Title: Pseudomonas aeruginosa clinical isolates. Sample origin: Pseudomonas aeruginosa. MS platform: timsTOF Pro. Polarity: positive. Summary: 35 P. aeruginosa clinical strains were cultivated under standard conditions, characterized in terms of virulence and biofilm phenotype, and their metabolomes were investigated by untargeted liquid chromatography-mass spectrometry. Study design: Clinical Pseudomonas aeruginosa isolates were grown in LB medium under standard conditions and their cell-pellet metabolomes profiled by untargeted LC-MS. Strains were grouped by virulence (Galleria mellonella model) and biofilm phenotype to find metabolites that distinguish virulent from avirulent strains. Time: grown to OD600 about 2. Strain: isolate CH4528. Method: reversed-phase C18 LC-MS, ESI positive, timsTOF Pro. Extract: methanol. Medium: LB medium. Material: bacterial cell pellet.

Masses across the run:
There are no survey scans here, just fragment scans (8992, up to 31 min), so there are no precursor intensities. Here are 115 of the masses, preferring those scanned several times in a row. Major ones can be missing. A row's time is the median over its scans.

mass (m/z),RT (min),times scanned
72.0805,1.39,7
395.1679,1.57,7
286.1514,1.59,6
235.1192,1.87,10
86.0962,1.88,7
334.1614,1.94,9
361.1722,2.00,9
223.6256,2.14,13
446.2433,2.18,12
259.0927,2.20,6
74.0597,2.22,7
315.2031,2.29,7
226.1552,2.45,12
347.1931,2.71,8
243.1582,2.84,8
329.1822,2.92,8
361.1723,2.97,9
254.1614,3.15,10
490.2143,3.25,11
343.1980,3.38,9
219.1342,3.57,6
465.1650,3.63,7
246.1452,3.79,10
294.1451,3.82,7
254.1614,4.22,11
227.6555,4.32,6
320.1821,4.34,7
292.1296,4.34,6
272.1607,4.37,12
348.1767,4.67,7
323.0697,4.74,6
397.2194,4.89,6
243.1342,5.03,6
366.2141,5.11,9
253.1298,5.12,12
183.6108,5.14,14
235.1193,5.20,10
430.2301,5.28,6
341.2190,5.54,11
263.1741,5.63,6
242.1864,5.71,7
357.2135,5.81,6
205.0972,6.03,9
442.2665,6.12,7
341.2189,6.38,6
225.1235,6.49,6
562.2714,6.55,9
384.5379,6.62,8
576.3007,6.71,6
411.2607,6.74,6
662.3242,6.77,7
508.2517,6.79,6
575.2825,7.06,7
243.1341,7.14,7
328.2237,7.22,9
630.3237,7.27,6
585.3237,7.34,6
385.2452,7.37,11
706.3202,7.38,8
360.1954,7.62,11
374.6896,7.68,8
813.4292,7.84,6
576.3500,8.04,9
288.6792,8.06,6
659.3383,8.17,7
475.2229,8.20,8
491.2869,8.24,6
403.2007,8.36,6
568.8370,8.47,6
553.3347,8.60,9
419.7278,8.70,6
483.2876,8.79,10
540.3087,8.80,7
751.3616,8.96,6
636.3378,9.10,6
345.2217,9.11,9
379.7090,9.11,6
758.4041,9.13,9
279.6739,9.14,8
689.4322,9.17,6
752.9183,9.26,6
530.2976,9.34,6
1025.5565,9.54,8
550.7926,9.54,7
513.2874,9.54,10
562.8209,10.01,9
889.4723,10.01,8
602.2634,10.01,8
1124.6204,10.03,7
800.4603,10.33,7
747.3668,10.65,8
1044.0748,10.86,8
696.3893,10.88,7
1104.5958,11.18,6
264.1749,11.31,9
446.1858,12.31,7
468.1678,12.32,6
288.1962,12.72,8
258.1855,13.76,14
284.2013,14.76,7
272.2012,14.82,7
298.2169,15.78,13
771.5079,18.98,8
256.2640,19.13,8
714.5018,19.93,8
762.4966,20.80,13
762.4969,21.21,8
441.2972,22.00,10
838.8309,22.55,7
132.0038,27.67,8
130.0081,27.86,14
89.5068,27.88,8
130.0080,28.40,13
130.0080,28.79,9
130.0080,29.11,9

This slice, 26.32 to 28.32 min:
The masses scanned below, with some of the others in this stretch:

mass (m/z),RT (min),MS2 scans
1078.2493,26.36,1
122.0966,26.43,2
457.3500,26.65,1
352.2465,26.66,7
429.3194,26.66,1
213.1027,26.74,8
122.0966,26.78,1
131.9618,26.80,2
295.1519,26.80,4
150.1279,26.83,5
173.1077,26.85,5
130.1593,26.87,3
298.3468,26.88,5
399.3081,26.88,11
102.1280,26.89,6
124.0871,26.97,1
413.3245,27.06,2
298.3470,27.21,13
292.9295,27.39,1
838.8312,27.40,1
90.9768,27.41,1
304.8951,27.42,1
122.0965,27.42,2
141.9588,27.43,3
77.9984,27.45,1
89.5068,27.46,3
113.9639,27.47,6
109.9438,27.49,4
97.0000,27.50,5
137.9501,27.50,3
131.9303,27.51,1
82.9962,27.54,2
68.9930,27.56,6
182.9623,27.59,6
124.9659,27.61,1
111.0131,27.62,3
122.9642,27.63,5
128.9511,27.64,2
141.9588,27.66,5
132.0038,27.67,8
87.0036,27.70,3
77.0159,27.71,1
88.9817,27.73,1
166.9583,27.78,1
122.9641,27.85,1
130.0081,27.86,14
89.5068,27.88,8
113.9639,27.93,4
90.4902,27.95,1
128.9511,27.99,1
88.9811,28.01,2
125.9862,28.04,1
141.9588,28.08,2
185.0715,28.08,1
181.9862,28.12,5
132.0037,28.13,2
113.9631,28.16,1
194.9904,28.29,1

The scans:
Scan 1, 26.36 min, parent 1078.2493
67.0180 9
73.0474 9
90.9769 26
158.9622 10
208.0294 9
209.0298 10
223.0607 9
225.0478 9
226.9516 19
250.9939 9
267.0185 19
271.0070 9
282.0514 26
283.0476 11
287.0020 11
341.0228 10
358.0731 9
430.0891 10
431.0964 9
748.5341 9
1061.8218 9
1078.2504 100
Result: Small ions: 67.0180 C4H3O+. No formula scored well. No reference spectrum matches.

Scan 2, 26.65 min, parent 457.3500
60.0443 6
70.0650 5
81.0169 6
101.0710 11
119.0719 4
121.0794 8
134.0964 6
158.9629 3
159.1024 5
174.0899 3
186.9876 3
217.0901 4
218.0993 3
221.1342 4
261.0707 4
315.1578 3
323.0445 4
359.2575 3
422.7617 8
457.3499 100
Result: Small ions: 159.1024 C8H15O3+, 134.0964 C9H12N+, 101.0710 C4H9N2O+, 70.0650 C4H8N+, 60.0443 C2H6NO+. Commonly read as 70.0650 (proline immonium), though other structures fit. No formula scored well. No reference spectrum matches.

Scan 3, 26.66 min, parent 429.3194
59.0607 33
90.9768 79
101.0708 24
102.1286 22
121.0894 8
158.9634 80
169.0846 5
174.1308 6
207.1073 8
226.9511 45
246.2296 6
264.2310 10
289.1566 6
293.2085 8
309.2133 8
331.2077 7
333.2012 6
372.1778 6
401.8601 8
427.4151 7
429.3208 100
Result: Small ions: 101.0708 C4H9N2O+, 59.0607 C2H7N2+. No formula scored well. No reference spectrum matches.

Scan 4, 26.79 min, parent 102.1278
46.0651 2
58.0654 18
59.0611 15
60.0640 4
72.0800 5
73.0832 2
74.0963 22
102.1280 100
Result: Likely Triethylamine, CCN(CC)CC (C6H15N, [M+H]+). Estimated probability 0.74.
Peaks:
  46.0651: C2H8N+
  58.0654: C3H8N+
  72.0800: C4H10N+
  74.0963: C4H12N+
  102.1280: C6H16N+ (precursor)
Structure candidates for C6H15N [M+H]+, most likely first:
  Triethylamine, CCN(CC)CC, p=74%
  not listed, p=26%

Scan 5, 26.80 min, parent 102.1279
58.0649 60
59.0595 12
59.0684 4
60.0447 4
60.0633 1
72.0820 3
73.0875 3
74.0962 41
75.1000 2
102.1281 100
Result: Likely Triethylamine, CCN(CC)CC (C6H15N, [M+H]+). Estimated probability 0.73. Class: Organonitrogen compounds.
Peaks:
  58.0649: C3H8N+
  74.0962: C4H12N+
  102.1281: C6H16N+ (precursor)
Structure candidates for C6H15N [M+H]+, most likely first:
  Triethylamine, CCN(CC)CC, p=73%
  not listed, p=27%

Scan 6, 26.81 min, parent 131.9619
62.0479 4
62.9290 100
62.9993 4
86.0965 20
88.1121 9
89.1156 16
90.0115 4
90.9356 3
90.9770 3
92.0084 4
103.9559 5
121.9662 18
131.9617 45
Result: Reads as inorganic or metal-containing ion. A better scan would help confirm this. Estimated probability 0.78.

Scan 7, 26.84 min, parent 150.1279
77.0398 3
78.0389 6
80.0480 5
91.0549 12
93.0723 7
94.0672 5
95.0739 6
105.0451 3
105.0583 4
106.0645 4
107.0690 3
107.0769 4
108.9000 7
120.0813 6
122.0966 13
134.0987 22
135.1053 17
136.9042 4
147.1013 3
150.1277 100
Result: The ion is C10H16N+. A better scan would help confirm this.

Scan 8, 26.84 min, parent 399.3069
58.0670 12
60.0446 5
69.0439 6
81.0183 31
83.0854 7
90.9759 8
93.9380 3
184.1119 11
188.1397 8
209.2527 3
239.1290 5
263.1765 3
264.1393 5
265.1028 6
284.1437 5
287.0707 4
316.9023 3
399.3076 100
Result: Small ions: 83.0854 C6H11+, 60.0446 C2H6NO+. No formula scored well. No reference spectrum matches.

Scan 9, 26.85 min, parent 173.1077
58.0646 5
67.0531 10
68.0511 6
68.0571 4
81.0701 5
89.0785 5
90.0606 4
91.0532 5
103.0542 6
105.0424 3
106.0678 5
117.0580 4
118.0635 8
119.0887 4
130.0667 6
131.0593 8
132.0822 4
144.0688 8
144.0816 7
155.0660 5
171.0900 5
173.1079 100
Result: Ion formula probably C11H13N2+.

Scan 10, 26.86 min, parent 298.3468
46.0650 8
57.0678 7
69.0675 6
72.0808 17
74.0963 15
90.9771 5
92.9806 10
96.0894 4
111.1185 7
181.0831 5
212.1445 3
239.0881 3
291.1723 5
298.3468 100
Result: The ion is C20H44N+.

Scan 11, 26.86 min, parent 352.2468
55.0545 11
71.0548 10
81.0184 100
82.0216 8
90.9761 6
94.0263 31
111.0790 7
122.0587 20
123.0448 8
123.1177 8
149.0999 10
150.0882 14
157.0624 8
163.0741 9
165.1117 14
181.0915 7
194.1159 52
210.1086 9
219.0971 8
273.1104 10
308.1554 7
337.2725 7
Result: Ion formula probably C18H35NNaO4+. A better scan would help confirm this. Estimated probability 0.73.
Peaks:
  55.0545: C4H7+
  94.0263: C3H5NNaO+
  111.0790: C5H12NaO+
  122.0587: C5H9NNaO+
  123.0448: C7H7O2+
  123.1177: C9H15+
  150.0882: C7H13NNaO+
  163.0741: C8H12NaO2+
  165.1117: C7H17O4+
  194.1159: C9H17NNaO2+
Structure candidates for C18H35NO4 [M+Na]+, most likely first:
  CCCCCCCCC1OOC(CCCCCCCC(N)=O)O1 (in silico), p=12%
  not listed, p=88%

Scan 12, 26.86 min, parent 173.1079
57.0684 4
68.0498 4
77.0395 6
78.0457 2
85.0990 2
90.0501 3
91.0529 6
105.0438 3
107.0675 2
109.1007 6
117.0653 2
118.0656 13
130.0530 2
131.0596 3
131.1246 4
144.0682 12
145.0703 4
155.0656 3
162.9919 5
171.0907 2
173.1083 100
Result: The ion is C11H13N2+. A better scan would help confirm this.

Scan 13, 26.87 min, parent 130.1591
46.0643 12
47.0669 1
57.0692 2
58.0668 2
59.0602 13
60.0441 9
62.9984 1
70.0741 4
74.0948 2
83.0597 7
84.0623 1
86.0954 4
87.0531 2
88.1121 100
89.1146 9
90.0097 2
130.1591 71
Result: The ion is C8H20N+. Estimated probability 0.97. Class: Organonitrogen compounds. A better scan would help confirm this.
Peaks:
  46.0643: C2H8N+
  88.1121: C5H14N+
  130.1591: C8H20N+ (precursor)

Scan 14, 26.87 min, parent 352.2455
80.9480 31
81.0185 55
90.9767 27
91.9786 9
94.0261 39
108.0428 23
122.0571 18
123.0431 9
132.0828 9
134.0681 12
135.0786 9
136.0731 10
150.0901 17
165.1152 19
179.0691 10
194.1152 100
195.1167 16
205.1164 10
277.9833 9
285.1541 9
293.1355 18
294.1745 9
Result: Ion C18H35NNaO4+, likely [M+Na]+ of C18H35NO4; structure open. A better scan would help confirm this. Estimated probability 0.71.
Peaks:
  94.0261: C3H5NNaO+
  108.0428: C4H7NNaO+
  122.0571: C5H9NNaO+
  135.0786: C7H12NaO+
  136.0731: C6H11NNaO+
  150.0901: C7H13NNaO+
  165.1152: C10H15NO+•
  179.0691: C8H12NaO3+
  194.1152: C9H17NNaO2+
Structure candidates for C18H35NO4 [M+Na]+, most likely first:
  CCCCCCCCC1OOC(CCCCCCCC(N)=O)O1 (in silico), p=12%
  not listed, p=88%

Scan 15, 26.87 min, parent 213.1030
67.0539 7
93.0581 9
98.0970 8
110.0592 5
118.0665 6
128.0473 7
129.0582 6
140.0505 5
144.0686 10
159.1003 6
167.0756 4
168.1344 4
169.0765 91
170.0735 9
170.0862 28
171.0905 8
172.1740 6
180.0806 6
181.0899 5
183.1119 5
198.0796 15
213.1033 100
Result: Ion C13H13N2O+, likely [M+H]+ of C13H12N2O; structure open. Estimated probability 0.87.
Peaks:
  67.0539: C5H7+
  110.0592: C6H8NO+
  140.0505: C10H6N+
  144.0686: C9H8N2+•
  169.0765: C11H9N2+
  198.0796: C12H10N2O+•
  213.1033: C13H13N2O+ (precursor)
Structure candidates for C13H12N2O [M+H]+, most likely first:
  Harmine, COc1ccc2c(c1)[nH]c1c(C)nccc12, p=29%
  6-Methoxyharman, COc1ccc2[nH]c3c(C)nccc3c2c1, p=13%
  not listed, p=58%

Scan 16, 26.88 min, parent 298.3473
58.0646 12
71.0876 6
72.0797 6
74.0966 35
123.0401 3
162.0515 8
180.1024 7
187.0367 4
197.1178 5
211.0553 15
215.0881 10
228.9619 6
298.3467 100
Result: The ion is C20H44N+.

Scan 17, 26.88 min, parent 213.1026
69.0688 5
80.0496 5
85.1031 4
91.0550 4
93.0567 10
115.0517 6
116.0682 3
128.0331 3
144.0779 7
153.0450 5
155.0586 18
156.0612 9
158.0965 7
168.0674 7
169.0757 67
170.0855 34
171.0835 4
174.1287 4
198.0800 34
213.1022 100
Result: Ion C13H13N2O+, likely [M+H]+ of C13H12N2O; structure open. A better scan would help confirm this. Estimated probability 0.81.
Peaks:
  80.0496: C5H6N+
  91.0550: C7H7+
  93.0567: C6H7N+•
  158.0965: C11H12N+
  169.0757: C11H9N2+
  198.0800: C12H10N2O+•
  213.1022: C13H13N2O+ (precursor)
Structure candidates for C13H12N2O [M+H]+, most likely first:
  Harmine, COc1ccc2c(c1)[nH]c1c(C)nccc12, p=24%
  6-Methoxyharman, COc1ccc2[nH]c3c(C)nccc3c2c1, p=10%
  not listed, p=66%

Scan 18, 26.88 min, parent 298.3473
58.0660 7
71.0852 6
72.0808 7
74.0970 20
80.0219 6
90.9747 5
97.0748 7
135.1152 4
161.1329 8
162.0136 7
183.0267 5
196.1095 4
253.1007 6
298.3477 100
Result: The ion is C20H44N+.

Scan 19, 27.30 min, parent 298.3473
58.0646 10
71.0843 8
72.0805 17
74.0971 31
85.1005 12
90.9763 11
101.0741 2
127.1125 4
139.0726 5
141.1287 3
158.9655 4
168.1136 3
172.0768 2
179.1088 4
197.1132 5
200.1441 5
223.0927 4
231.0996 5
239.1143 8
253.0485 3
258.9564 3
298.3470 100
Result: The ion is C20H44N+. Estimated probability 0.99. Class: Organonitrogen compounds.
Peaks:
  58.0646: C3H8N+
  72.0805: C4H10N+
  74.0971: C4H12N+
  85.1005: C6H13+
  298.3470: C20H44N+ (precursor)

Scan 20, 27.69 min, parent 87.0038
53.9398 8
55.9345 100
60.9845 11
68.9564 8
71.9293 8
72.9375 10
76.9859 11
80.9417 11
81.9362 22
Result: Reads as inorganic or metal-containing ion. Estimated probability 0.80.

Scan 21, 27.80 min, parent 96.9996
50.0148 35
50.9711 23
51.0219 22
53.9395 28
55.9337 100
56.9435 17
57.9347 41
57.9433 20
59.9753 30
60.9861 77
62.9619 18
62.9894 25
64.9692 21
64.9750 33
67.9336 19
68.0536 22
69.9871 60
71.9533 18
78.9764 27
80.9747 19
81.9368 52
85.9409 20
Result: Reads as inorganic or metal-containing ion. Estimated probability 0.65.

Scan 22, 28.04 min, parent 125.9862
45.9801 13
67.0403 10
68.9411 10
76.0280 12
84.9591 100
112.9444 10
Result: Reads as inorganic or metal-containing ion. Estimated probability 0.65.

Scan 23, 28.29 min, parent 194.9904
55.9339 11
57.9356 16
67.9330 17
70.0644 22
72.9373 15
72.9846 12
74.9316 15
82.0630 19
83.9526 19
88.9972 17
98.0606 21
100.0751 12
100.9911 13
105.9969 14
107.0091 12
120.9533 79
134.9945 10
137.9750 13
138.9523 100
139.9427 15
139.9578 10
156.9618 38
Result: Reads as inorganic or metal-containing ion. Estimated probability 0.65.

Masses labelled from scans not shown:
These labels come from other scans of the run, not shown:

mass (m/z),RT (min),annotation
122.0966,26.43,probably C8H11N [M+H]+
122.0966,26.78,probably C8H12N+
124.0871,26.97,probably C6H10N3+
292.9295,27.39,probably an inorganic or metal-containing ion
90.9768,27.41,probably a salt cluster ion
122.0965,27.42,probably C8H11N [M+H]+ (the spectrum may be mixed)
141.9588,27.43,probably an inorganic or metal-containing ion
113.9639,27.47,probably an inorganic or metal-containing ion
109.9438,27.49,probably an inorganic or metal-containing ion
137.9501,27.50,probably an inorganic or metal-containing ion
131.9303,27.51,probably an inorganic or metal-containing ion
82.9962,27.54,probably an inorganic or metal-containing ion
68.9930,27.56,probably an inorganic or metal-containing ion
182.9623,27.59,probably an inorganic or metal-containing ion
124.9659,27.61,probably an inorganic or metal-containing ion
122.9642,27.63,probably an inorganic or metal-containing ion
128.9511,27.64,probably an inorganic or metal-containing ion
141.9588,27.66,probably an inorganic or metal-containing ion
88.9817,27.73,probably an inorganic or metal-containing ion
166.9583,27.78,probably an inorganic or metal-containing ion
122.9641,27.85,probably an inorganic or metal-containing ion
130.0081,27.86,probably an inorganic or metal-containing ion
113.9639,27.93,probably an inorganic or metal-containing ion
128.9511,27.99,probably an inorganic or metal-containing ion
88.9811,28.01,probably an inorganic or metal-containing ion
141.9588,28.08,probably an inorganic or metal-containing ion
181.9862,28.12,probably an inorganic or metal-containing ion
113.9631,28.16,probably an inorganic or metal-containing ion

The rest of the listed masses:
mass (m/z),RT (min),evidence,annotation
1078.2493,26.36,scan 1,no label
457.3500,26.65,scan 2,no label
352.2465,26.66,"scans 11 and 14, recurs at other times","probably C18H35NO4 [M+Na]+ (perhaps background, or a peak's tail)"
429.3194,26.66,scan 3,no label
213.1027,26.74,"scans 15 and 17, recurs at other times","probably C13H12N2O [M+H]+ (perhaps background, or a peak's tail)"
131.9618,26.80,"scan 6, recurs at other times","probably an inorganic or metal-containing ion (perhaps background, or a peak's tail)"
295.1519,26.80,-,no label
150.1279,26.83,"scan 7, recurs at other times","probably C10H16N+ (perhaps background, or a peak's tail)"
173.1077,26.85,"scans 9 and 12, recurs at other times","tentatively C11H13N2+ (perhaps background, or a peak's tail)"
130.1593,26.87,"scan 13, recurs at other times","probably C8H20N+ (perhaps background, or a peak's tail)"
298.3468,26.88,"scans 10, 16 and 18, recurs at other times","probably C20H44N+ (perhaps background, or a peak's tail)"
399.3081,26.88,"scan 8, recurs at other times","no label (perhaps background, or a peak's tail)"
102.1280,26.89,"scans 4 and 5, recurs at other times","likely Triethylamine, C6H15N [M+H]+, usually a lab contaminant (perhaps background, or a peak's tail)"
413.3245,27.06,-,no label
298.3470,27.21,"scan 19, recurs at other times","C20H44N+ (perhaps background, or a peak's tail)"
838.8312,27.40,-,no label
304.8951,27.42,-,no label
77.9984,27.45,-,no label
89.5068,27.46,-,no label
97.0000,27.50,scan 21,probably an inorganic or metal-containing ion
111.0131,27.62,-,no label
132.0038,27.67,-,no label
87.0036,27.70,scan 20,probably an inorganic or metal-containing ion
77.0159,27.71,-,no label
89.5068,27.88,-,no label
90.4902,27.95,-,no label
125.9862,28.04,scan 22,probably an inorganic or metal-containing ion
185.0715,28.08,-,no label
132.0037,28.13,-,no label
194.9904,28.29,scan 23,probably an inorganic or metal-containing ion